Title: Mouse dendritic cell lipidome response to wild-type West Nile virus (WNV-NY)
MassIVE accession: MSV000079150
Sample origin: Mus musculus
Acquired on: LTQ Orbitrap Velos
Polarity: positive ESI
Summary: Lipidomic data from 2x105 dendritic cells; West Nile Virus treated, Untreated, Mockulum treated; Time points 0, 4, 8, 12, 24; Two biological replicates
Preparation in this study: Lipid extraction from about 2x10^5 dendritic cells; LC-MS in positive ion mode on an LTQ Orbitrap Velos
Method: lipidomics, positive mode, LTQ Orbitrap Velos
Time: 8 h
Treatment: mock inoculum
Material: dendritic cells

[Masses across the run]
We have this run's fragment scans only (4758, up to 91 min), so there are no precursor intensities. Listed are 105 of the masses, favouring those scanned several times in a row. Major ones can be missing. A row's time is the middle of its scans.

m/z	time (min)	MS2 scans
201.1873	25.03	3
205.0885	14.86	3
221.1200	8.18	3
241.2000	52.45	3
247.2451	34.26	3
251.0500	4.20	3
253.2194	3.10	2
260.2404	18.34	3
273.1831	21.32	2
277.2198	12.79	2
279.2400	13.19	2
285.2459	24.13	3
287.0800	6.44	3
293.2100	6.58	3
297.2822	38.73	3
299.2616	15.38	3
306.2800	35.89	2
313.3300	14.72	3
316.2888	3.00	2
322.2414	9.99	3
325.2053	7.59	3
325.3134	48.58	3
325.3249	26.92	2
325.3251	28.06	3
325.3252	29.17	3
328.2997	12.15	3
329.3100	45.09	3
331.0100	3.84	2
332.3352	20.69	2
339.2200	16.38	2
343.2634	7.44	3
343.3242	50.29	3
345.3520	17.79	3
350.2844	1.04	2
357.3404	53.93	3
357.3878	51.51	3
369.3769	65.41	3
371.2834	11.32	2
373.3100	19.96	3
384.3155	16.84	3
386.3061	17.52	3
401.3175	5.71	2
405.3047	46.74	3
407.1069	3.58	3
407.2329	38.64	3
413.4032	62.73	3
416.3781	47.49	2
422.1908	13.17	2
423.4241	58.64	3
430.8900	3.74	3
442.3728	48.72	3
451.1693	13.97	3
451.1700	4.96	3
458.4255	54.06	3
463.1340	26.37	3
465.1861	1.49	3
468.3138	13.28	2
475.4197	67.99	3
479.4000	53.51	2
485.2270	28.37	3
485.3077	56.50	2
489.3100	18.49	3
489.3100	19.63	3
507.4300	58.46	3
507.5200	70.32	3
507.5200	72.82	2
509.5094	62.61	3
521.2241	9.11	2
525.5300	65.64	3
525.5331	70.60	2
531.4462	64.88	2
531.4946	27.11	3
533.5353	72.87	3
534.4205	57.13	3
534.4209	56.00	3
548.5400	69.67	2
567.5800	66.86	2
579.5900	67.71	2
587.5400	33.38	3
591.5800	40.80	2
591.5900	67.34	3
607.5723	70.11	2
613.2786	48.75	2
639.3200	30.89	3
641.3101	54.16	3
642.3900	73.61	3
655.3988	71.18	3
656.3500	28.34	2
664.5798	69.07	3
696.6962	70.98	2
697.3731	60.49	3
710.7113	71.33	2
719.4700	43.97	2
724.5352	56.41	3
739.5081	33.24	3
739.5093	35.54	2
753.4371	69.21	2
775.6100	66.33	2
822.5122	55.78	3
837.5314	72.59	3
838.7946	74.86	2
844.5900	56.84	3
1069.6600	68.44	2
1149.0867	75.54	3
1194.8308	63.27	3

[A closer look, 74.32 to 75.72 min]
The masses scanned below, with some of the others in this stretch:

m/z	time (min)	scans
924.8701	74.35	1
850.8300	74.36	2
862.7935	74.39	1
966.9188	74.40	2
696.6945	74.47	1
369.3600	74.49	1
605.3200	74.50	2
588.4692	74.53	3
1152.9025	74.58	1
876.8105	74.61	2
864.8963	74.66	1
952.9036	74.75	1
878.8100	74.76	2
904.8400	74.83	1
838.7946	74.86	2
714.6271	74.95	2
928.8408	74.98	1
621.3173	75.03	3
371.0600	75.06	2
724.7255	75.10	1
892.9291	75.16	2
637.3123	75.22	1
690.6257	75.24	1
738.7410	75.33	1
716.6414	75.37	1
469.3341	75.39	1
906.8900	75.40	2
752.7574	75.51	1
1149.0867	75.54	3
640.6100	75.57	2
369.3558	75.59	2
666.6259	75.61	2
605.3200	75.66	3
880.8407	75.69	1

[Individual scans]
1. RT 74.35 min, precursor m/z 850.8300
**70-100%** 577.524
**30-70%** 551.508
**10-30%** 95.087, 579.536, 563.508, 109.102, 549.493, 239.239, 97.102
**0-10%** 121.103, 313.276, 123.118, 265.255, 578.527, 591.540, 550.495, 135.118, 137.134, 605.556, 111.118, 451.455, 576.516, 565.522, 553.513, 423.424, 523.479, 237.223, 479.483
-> Ion formula probably C54H108NO5+. This scan alone may not settle the call. (p = 0.73).
Peak formulas, by exact mass: 95.087 = C7H11+; 97.102 = C7H13+; 109.102 = C8H13+; 111.118 = C8H15+; 121.103 = C9H13+; 123.118 = C9H15+; 135.118 = C10H15+; 137.134 = C10H17+; 239.239 = C16H31O+; 265.255 = C18H33O+; 313.276 = C19H37O3+; 423.424 = C28H55O2+; 451.455 = C30H59O2+; 551.508 = C35H67O4+; 565.522 = C36H69O4+; 579.536 = C37H71O4+

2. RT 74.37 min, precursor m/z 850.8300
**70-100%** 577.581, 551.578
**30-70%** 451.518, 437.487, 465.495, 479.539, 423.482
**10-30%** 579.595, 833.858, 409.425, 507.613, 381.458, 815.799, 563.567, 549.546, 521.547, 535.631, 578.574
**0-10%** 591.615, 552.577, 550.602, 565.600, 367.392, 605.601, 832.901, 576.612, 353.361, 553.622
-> Ion formula probably C54H108NO5+. (p = 0.52).
Peak formulas, by exact mass: 550.602 = C37H76NO+; 551.578 = C37H75O2+; 552.577 = C36H74NO2+; 565.600 = C38H77O2+; 576.612 = C39H78NO+; 591.615 = C40H79O2+; 815.799 = C54H103O4+ (H2O + NH3 lost)

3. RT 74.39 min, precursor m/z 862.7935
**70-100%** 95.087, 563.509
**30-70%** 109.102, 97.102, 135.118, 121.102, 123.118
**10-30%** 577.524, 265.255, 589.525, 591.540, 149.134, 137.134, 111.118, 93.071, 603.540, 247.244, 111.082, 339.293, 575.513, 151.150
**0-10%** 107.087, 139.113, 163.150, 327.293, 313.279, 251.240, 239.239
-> triacylglycerol; TG 51:2; C54H100O6; [M+NH4]+. Only the total of carbons and double bonds is known.
Peak formulas, by exact mass: 93.071 = C7H9+; 95.087 = C7H11+; 97.102 = C7H13+; 107.087 = C8H11+; 109.102 = C8H13+; 111.082 = C7H11O+; 111.118 = C8H15+; 121.102 = C9H13+; 123.118 = C9H15+; 135.118 = C10H15+; 137.134 = C10H17+; 139.113 = C9H15O+; 149.134 = C11H17+; 151.150 = C11H19+; 163.150 = C12H19+; 239.239 = C16H31O+; 247.244 = C18H31+; 251.240 = C17H31O+; 265.255 = C18H33O+; 313.279 = C19H37O3+; 327.293 = C20H39O3+; 339.293 = C21H39O3+; 563.509 = C36H67O4+; 575.513 = C37H67O4+; 577.524 = C37H69O4+; 589.525 = C38H69O4+; 591.540 = C38H71O4+; 603.540 = C39H71O4+

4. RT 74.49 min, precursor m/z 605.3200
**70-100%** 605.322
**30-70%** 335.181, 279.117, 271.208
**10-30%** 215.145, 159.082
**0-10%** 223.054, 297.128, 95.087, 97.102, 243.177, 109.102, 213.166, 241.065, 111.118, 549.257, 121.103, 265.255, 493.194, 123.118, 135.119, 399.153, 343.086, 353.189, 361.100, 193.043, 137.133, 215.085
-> Formula C33H50O6P2, ion [M+H]+. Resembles Bis (2,4-di-tert-butylphenyl) pentaerythritol diphosphite (CC(C)(C)c1ccc(OP2OCC3(CO2)COP(Oc2ccc(C(C)(C)C)cc2C(C)(C)C)OC3)c(C(C)(C)C)c1) but not peak for peak; possibly an isomer.
Peak formulas, by exact mass: 159.082 = C11H11O+; 213.166 = C16H21+; 215.145 = C15H19O+; 243.177 = C17H23O+; 271.208 = C19H27O+; 605.322 = C33H51O6P2+ precursor

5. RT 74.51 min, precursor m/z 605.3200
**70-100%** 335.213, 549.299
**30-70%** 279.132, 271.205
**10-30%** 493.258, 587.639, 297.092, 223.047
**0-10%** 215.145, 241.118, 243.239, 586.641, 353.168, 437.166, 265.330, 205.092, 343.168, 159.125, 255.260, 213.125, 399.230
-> The ion is C33H51O6P2+. This scan alone may not settle the call.

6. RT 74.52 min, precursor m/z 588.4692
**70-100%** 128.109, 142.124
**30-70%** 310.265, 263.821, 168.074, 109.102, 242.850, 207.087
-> Ion formula probably C36H62NO5+. This scan alone may not settle the call.

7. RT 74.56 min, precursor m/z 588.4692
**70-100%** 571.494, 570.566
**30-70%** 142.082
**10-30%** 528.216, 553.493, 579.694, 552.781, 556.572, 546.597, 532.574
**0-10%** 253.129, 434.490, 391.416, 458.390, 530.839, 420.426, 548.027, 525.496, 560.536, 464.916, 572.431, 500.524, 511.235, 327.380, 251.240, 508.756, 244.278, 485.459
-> Ion formula probably C36H62NO5+. This scan alone may not settle the call.

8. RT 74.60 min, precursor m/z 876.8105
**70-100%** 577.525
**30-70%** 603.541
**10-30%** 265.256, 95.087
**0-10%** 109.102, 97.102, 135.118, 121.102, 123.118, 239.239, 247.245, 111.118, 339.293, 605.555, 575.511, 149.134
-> Lipid: TG 52:2 (C55H102O6, [M+NH4]+). Only the total of carbons and double bonds is known.
Peak formulas, by exact mass: 95.087 = C7H11+; 97.102 = C7H13+; 109.102 = C8H13+; 111.118 = C8H15+; 121.102 = C9H13+; 123.118 = C9H15+; 135.118 = C10H15+; 239.239 = C16H31O+; 247.245 = C18H31+; 265.256 = C18H33O+; 577.525 = C37H69O4+; 603.541 = C39H71O4+

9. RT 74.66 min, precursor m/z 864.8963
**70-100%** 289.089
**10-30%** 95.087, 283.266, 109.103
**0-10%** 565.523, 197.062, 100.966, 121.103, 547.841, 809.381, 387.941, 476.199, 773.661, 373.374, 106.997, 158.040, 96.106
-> By mass alone: 121.103 C9H13+, 109.103 C8H13+. Formula: undetermined. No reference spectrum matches.

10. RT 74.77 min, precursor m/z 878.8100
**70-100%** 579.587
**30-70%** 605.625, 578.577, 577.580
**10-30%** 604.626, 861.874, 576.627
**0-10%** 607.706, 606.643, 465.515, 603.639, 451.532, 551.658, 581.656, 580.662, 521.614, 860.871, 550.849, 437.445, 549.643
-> Ion formula probably C55H106NO6+. The selected precursor is its M+2 isotope peak.

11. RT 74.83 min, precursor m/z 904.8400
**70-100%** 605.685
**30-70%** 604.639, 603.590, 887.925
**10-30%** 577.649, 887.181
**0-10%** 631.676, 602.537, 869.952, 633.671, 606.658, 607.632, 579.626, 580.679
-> Ion formula probably C57H110NO6+.

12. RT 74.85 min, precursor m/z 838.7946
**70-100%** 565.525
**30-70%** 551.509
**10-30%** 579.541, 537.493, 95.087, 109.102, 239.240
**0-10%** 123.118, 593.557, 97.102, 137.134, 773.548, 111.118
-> Level 3: TG 49:0 | C52H100O6 | [M+NH4]+.
Peak formulas, by exact mass: 95.087 = C7H11+; 97.102 = C7H13+; 109.102 = C8H13+; 123.118 = C9H15+; 137.134 = C10H17+; 239.240 = C16H31O+; 537.493 = C34H65O4+; 551.509 = C35H67O4+; 565.525 = C36H69O4+; 579.541 = C37H71O4+; 593.557 = C38H73O4+

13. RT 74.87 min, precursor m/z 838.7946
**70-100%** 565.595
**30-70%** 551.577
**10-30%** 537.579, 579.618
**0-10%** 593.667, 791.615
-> C52H104NO6+; most likely C52H100O6 as [M+NH4]+. No structure assigned. (p = 0.82).
Peak formulas, by exact mass: 551.577 = C37H75O2+; 565.595 = C38H77O2+; 579.618 = C39H79O2+; 593.667 = C41H85O+

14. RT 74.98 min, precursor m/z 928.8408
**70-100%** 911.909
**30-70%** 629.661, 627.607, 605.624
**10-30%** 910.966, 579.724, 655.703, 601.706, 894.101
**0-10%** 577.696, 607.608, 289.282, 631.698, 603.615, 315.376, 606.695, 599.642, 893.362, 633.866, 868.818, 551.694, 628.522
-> Ion formula probably C59H110NO6+. (p = 0.74). Class: Glycerolipids.
Peak formulas, by exact mass: 603.615 = C41H79O2+; 605.624 = C41H81O2+; 606.695 = C42H88N+; 607.608 = C40H79O3+; 629.661 = C44H85O+

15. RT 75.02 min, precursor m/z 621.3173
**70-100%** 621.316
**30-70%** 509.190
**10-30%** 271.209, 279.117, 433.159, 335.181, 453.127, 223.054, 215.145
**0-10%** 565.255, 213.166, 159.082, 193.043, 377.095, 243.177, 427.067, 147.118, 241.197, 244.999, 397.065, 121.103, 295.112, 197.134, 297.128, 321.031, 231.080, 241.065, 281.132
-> C33H51O7P2+; most likely C33H50O7P2 as [M+H]+. No structure assigned. (p = 0.96). Class: Benzene and substituted derivatives.
Peak formulas, by exact mass: 121.103 = C9H13+; 147.118 = C11H15+; 159.082 = C11H11O+; 213.166 = C16H21+; 215.145 = C15H19O+; 241.197 = C18H25+; 243.177 = C17H23O+; 244.999 = C5H11O7P2+; 271.209 = C19H27O+; 377.095 = C15H23O7P2+; 397.065 = C17H19O7P2+; 433.159 = C19H31O7P2+; 453.127 = C21H27O7P2+; 509.190 = C25H35O7P2+; 565.255 = C29H43O7P2+ (C4H8 lost); 621.316 = C33H51O7P2+ precursor

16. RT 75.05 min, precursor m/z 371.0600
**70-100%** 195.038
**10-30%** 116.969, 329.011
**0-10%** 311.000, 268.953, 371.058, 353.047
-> Reads as metal adduct ion. This scan alone may not settle the call. (p = 0.74)

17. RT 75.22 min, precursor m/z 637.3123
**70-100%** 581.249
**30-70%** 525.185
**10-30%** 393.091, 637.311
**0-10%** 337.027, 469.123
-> Mass differences fit C4H8 to 581.249. Tentative formulas, best first: C29H49O15+ 0.43. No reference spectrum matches.

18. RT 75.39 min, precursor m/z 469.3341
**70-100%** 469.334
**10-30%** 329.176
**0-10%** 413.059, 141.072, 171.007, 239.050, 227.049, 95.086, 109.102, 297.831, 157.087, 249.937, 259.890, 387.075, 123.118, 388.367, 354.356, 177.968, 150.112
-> By mass alone: 141.072 C11H9+, 123.118 C9H15+. Formula: undetermined. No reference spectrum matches.

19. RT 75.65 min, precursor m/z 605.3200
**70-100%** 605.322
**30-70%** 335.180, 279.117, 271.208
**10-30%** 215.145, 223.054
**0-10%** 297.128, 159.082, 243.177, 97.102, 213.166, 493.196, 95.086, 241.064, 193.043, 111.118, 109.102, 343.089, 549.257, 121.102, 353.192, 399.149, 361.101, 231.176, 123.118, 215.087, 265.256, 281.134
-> [M+H]+ of C33H50O6P2. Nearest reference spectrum Bis (2,4-di-tert-butylphenyl) pentaerythritol diphosphite, CC(C)(C)c1ccc(OP2OCC3(CO2)COP(Oc2ccc(C(C)(C)C)cc2C(C)(C)C)OC3)c(C(C)(C)C)c1; the fit is partial, so an isomer is as likely.
Peak formulas, by exact mass: 159.082 = C11H11O+; 213.166 = C16H21+; 215.145 = C15H19O+; 223.054 = C11H12O3P+; 243.177 = C17H23O+; 271.208 = C19H27O+; 605.322 = C33H51O6P2+ precursor

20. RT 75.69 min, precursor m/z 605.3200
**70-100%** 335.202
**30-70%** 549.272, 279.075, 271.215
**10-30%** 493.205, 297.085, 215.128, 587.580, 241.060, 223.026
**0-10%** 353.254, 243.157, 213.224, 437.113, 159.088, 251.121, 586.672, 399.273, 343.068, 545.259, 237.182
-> The ion is C33H51O6P2+. This scan alone may not settle the call.

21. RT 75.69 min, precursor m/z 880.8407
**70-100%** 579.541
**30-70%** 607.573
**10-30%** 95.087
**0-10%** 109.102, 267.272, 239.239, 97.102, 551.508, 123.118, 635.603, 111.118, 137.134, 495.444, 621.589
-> [M+NH4]+ of TG 52:0, C55H106O6 (rule-based lipid annotation). Sum composition; the individual chains are not resolved.
Peak formulas, by exact mass: 95.087 = C7H11+; 97.102 = C7H13+; 109.102 = C8H13+; 111.118 = C8H15+; 123.118 = C9H15+; 137.134 = C10H17+; 239.239 = C16H31O+; 267.272 = C18H35O+; 551.508 = C35H67O4+; 579.541 = C37H71O4+; 607.573 = C39H75O4+; 635.603 = C41H79O4+

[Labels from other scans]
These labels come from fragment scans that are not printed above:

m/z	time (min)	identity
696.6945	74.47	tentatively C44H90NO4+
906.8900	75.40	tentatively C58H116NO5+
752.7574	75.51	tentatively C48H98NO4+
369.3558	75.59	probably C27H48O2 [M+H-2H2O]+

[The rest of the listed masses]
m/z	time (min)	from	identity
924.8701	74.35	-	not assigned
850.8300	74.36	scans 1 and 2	tentatively C54H108NO5+
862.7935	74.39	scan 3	TG 51:2, C54H100O6 [M+NH4]+
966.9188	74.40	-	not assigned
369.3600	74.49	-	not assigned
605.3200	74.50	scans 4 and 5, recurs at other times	tentatively Bis (2,4-di-tert-butylphenyl) pentaerythritol diphosphite or an isomer, C33H50O6P2 [M+H]+, usually a lab contaminant (perhaps background, or a peak's tail)
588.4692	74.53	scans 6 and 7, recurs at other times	tentatively C36H62NO5+ (perhaps background, or a peak's tail)
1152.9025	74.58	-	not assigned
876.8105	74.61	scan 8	TG 52:2, C55H102O6 [M+NH4]+
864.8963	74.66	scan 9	not assigned
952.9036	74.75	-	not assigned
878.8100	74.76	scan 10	perhaps an isotope peak of C55H106NO6+
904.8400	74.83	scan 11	tentatively C57H110NO6+
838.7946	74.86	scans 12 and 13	TG 49:0, C52H100O6 [M+NH4]+
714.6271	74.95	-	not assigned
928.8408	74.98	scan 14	tentatively C59H110NO6+
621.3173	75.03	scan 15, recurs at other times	probably C33H50O7P2 [M+H]+ (perhaps background, or a peak's tail)
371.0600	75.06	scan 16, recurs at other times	probably a metal adduct ion (perhaps background, or a peak's tail)
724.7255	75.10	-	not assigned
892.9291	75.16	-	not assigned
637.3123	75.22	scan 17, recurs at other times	not assigned (perhaps background, or a peak's tail)
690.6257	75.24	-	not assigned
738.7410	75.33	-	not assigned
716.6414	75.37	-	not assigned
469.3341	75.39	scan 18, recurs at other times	not assigned (perhaps background, or a peak's tail)
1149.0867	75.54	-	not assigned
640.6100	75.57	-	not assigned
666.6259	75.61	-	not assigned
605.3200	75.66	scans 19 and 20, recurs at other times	tentatively Bis (2,4-di-tert-butylphenyl) pentaerythritol diphosphite or an isomer, C33H50O6P2 [M+H]+, usually a lab contaminant (perhaps background, or a peak's tail)
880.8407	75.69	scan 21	TG 52:0, C55H106O6 [M+NH4]+